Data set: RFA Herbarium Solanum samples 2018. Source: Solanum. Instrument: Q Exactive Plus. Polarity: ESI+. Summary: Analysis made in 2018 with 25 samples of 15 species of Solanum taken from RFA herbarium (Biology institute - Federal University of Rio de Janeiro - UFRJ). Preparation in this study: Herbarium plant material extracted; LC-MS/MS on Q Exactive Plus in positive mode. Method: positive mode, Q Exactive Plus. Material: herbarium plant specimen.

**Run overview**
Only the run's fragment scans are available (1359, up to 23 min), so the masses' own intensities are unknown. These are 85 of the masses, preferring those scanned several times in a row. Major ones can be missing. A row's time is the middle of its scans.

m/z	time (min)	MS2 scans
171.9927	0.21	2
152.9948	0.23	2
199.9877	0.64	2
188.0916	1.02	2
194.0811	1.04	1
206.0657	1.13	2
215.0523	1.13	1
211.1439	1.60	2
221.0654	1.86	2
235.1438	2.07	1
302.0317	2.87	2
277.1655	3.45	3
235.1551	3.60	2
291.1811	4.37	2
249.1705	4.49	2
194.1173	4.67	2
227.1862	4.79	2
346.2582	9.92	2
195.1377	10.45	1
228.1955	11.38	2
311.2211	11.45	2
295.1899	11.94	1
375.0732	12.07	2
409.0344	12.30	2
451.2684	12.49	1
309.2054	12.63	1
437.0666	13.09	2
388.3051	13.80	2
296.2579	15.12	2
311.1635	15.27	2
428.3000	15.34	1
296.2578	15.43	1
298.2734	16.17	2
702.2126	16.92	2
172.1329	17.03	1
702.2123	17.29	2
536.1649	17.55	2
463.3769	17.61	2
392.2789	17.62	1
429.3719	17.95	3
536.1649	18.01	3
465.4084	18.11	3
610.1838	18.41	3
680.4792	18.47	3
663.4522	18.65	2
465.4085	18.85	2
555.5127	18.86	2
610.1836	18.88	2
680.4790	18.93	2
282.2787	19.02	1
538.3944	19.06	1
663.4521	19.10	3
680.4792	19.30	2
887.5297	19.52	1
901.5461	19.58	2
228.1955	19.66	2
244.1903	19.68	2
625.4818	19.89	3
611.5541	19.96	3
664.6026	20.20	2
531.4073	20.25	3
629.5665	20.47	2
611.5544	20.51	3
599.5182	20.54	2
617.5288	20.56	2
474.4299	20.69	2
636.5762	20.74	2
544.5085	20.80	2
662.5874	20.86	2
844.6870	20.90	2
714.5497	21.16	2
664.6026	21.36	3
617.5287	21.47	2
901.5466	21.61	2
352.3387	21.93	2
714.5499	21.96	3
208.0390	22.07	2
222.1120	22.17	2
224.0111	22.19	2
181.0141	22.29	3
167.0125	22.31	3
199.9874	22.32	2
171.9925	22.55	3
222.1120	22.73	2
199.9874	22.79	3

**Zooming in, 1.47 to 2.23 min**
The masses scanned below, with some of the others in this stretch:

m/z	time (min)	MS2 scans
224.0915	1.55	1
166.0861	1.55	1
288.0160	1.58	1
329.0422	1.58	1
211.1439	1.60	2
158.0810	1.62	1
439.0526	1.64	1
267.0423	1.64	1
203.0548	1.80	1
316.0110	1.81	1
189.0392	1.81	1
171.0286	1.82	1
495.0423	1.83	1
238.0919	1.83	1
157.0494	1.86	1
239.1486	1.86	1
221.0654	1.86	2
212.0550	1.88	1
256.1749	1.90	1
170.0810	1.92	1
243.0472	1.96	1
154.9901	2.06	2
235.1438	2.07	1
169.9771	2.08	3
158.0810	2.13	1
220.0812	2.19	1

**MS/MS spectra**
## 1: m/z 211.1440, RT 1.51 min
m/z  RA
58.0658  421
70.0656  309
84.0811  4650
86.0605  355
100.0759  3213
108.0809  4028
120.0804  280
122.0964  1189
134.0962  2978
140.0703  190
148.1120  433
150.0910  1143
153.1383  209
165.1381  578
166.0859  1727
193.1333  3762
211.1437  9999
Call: The ion is C11H19N2O2+. Estimated probability 0.93.
Peaks:
58.0658 = C3H8N+
70.0656 = C4H8N+
84.0811 = C5H10N+
86.0605 = C4H8NO+
100.0759 = C5H10NO+
108.0809 = C7H10N+
120.0804 = C8H10N+ (loss of C3H9NO2)
122.0964 = C8H12N+ (loss of C3H7NO2)
134.0962 = C9H12N+ (loss of C2H7NO2)
140.0703 = C7H10NO2+ (loss of C4H9N)
148.1120 = C10H14N+ (loss of CH5NO2)
150.0910 = C9H12NO+ (loss of C2H7NO)
153.1383 = C9H17N2+ (loss of C2H2O2)
165.1381 = C10H17N2+ (loss of CH2O2)
166.0859 = C9H12NO2+ (loss of C2H7N)
193.1333 = C11H17N2O+ (loss of H2O)
211.1437 = precursor

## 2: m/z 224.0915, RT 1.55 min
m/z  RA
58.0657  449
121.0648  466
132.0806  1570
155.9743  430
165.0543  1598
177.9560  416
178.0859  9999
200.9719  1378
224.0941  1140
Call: Ion C11H14NO4+, likely [M+H]+ of C11H13NO4; structure open. Estimated probability 0.96. Likely class: Carboxylic acids and derivatives.
Peaks:
58.0657 = C3H8N+
121.0648 = C8H9O+
132.0806 = C9H10N+ (loss of C2H4O4)
165.0543 = C9H9O3+ (loss of C2H5NO)
178.0859 = C10H12NO2+ (loss of CH2O2)
224.0941 = precursor

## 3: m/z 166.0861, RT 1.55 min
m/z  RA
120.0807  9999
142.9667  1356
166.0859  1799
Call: The ion is C9H12NO2+. Estimated probability 1.00. Likely class: Carboxylic acids and derivatives.
Peaks:
120.0807 = C8H10N+ (loss of CH2O2)
166.0859 = precursor

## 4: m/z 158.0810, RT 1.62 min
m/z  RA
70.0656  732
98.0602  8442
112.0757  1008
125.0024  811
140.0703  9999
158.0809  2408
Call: Ion C7H12NO3+, likely [M+H]+ of C7H11NO3; structure open. Estimated probability 0.94.
Peaks:
70.0656 = C4H8N+ (loss of C3H4O3)
98.0602 = C5H8NO+ (loss of C2H4O2)
112.0757 = C6H10NO+ (loss of CH2O2)
140.0703 = C7H10NO2+ (loss of H2O)
158.0809 = precursor

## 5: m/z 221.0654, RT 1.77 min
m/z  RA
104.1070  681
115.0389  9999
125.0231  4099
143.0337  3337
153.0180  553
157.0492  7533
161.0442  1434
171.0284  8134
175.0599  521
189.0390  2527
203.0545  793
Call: Ion C8H13O7+, likely [M+H]+ of C8H12O7; structure open. Estimated probability 0.99. Likely class: Carboxylic acids and derivatives.
Peaks:
115.0389 = C5H7O3+
125.0231 = C6H5O3+
143.0337 = C6H7O4+ (loss of C2H6O3)
153.0180 = C7H5O4+
157.0492 = C7H9O4+ (loss of CH2O2 + H2O)
161.0442 = C6H9O5+ (loss of C2H4O2)
171.0284 = C7H7O5+
175.0599 = C7H11O5+ (loss of CH2O2)
189.0390 = C7H9O6+ (loss of CH4O)
203.0545 = C8H11O6+ (loss of H2O)

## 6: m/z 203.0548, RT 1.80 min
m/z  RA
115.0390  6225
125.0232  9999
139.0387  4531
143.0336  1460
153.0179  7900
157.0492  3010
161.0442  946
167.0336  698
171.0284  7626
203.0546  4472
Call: Elutes with scan 5, and the two masses fit one molecule, C8H12O7, as [M+H]+ there and [M+H-H2O]+ here. So this ion is probably C8H11O6+.
Peaks:
115.0390 = C5H7O3+ (loss of C3H4O3)
125.0232 = C6H5O3+ (loss of C2H6O3)
139.0387 = C7H7O3+ (loss of CH2O2 + H2O)
143.0336 = C6H7O4+ (loss of C2H4O2)
153.0179 = C7H5O4+
157.0492 = C7H9O4+ (loss of CH2O2)
161.0442 = C6H9O5+ (loss of C2H2O)
167.0336 = C8H7O4+ (loss of 2 H2O)
171.0284 = C7H7O5+ (loss of CH4O)
203.0546 = precursor

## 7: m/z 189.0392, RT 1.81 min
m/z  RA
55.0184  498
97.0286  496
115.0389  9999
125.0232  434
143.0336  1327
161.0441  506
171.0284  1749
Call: The ion is C7H9O6+. Estimated probability 1.00.
Peaks:
55.0184 = C3H3O+
97.0286 = C5H5O2+ (loss of C2H4O4)
115.0389 = C5H7O3+ (loss of C2H2O3)
125.0232 = C6H5O3+ (loss of CH2O2 + H2O)
143.0336 = C6H7O4+ (loss of CH2O2)
161.0441 = C6H9O5+ (loss of CO)
171.0284 = C7H7O5+ (loss of H2O)

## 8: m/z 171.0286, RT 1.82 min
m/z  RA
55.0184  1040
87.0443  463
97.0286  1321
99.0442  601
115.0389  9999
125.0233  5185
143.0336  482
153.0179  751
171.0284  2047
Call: The ion is C7H7O5+. Estimated probability 1.00.
Peaks:
55.0184 = C3H3O+
87.0443 = C4H7O2+ (loss of C3O3)
97.0286 = C5H5O2+ (loss of C2H2O3)
99.0442 = C5H7O2+ (loss of C2O3)
115.0389 = C5H7O3+ (loss of C2O2)
125.0233 = C6H5O3+ (loss of CH2O2)
143.0336 = C6H7O4+ (loss of CO)
153.0179 = C7H5O4+ (loss of H2O)
171.0284 = precursor

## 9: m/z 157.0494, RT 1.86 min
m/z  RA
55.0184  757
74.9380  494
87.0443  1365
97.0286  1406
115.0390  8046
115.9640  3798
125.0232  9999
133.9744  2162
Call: The ion is C7H9O4+. Estimated probability 1.00.
Peaks:
55.0184 = C3H3O+
87.0443 = C4H7O2+ (loss of C3H2O2)
97.0286 = C5H5O2+ (loss of C2H4O2)
115.0390 = C5H7O3+ (loss of C2H2O)
125.0232 = C6H5O3+ (loss of CH4O)

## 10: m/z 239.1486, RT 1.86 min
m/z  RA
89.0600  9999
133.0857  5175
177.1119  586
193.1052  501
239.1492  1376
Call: The ion is C10H23O6+. Estimated probability 1.00. Likely class: Organooxygen compounds.
Peaks:
89.0600 = C4H9O2+
133.0857 = C6H13O3+
177.1119 = C8H17O4+ (loss of C2H6O2)
239.1492 = precursor

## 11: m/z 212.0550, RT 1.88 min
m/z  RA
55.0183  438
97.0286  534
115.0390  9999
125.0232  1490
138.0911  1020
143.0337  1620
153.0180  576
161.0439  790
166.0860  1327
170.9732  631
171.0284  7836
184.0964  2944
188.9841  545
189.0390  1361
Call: Tentative composition C9H10NO5+. Estimated probability 0.67.
Peaks:
55.0183 = C3H3O+
97.0286 = C5H5O2+
115.0390 = C5H7O3+ (loss of C4H3NO2)
125.0232 = C6H5O3+ (loss of C3H5NO2)
143.0337 = C6H7O4+ (loss of C3H3NO)
153.0180 = C7H5O4+ (loss of C2H5NO)
171.0284 = C7H7O5+ (loss of C2H3N)

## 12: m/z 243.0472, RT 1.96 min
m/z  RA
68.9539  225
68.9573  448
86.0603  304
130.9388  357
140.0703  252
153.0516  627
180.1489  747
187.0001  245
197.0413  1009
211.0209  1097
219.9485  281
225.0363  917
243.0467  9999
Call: Tentative composition C8H12NaO7+. Estimated probability 0.86.
Peaks:
153.0516 = C6H10NaO3+ (loss of C2H2O4)
197.0413 = C7H10NaO5+ (loss of CH2O2)
211.0209 = C7H8NaO6+ (loss of CH4O)
225.0363 = C8H10NaO6+ (loss of H2O)
243.0467 = precursor

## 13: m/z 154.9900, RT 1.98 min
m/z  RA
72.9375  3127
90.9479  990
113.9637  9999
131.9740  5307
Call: Likely inorganic or metal-containing ion. Estimated probability 0.80.

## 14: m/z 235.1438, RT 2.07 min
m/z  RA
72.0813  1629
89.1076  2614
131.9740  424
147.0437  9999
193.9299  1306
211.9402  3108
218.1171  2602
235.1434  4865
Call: Likely Coumaroyl putrescin, NCCCCNC(=O)C=Cc1ccc(O)cc1 (C13H18N2O2, [M+H]+). Estimated probability 0.86. Likely class: Cinnamic acids and derivatives.
Peaks:
72.0813 = C4H10N+ (piece *CCCCN)
89.1076 = C4H13N2+ (piece *NCCCCN)
147.0437 = C9H7O2+ coumaroyl acylium
218.1171 = C13H16NO2+ (loss of NH3)
235.1434 = precursor
Candidates for C13H18N2O2 [M+H]+, with the chance of each:
Coumaroyl putrescin, NCCCCNC(=O)C=Cc1ccc(O)cc1: 86%
none of these: 14%

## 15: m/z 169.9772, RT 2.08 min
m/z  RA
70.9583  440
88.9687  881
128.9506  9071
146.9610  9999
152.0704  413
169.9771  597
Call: Likely inorganic or metal-containing ion. Estimated probability 0.80.

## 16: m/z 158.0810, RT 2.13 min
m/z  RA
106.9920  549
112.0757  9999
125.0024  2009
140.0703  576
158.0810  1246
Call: The ion is C7H12NO3+. A better scan would help confirm this. Estimated probability 0.98.
Peaks:
112.0757 = C6H10NO+ (loss of CH2O2)
140.0703 = C7H10NO2+ (loss of H2O)
158.0810 = precursor
Candidates for C7H13NO4 [M+H-H2O]+, with the chance of each:
2-aminoheptanedioic acid, NC(CCCCC(=O)O)C(=O)O: 26%
none of these: 74%

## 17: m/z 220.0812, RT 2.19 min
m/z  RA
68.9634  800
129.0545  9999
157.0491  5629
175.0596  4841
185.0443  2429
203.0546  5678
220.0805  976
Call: Ion C8H14NO6+, likely [M+NH4]+ of C8H10O6; structure open. Estimated probability 0.94.
Peaks:
129.0545 = C6H9O3+ (loss of C2H5NO3)
157.0491 = C7H9O4+ (loss of CH5NO2)
175.0596 = C7H11O5+ (loss of CH3NO)
185.0443 = C8H9O5+ (loss of H2O + NH3)
203.0546 = C8H11O6+ (loss of NH3)
220.0805 = precursor

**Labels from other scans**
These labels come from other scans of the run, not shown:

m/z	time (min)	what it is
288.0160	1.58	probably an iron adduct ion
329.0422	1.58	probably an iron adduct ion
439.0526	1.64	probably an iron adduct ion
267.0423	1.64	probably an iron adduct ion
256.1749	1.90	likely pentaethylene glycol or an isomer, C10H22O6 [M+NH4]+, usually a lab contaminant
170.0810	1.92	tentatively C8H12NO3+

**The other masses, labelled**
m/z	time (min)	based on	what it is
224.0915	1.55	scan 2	probably C11H13NO4 [M+H]+
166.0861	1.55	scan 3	C9H12NO2+
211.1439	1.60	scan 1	C11H19N2O2+
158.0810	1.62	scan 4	probably C7H11NO3 [M+H]+
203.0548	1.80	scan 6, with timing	probably [M+H-H2O]+ of the molecule that gives 221.0654 (C8H12O7)
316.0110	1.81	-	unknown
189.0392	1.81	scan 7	C7H9O6+
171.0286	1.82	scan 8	C7H7O5+
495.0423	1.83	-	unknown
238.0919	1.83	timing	probably [M+NH4]+ of the molecule that gives 221.0654 (C8H12O7)
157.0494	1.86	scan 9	C7H9O4+
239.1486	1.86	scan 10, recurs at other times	C10H23O6+ (perhaps background, or a peak's tail)
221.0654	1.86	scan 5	probably C8H12O7 [M+H]+
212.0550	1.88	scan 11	tentatively C9H10NO5+
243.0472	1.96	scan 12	tentatively C8H12NaO7+
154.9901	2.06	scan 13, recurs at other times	probably an inorganic or metal-containing ion (perhaps background, or a peak's tail)
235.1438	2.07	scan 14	likely Coumaroyl putrescin, C13H18N2O2 [M+H]+
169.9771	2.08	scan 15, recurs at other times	probably an inorganic or metal-containing ion (perhaps background, or a peak's tail)
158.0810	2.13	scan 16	probably C7H12NO3+
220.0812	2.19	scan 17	probably C8H10O6 [M+NH4]+

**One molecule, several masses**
- At 1.86 min, 3 masses probably come from one molecule, C8H12O7: 221.0654 [M+H]+, 238.0919 [M+NH4]+ and 203.0548 [M+H-H2O]+.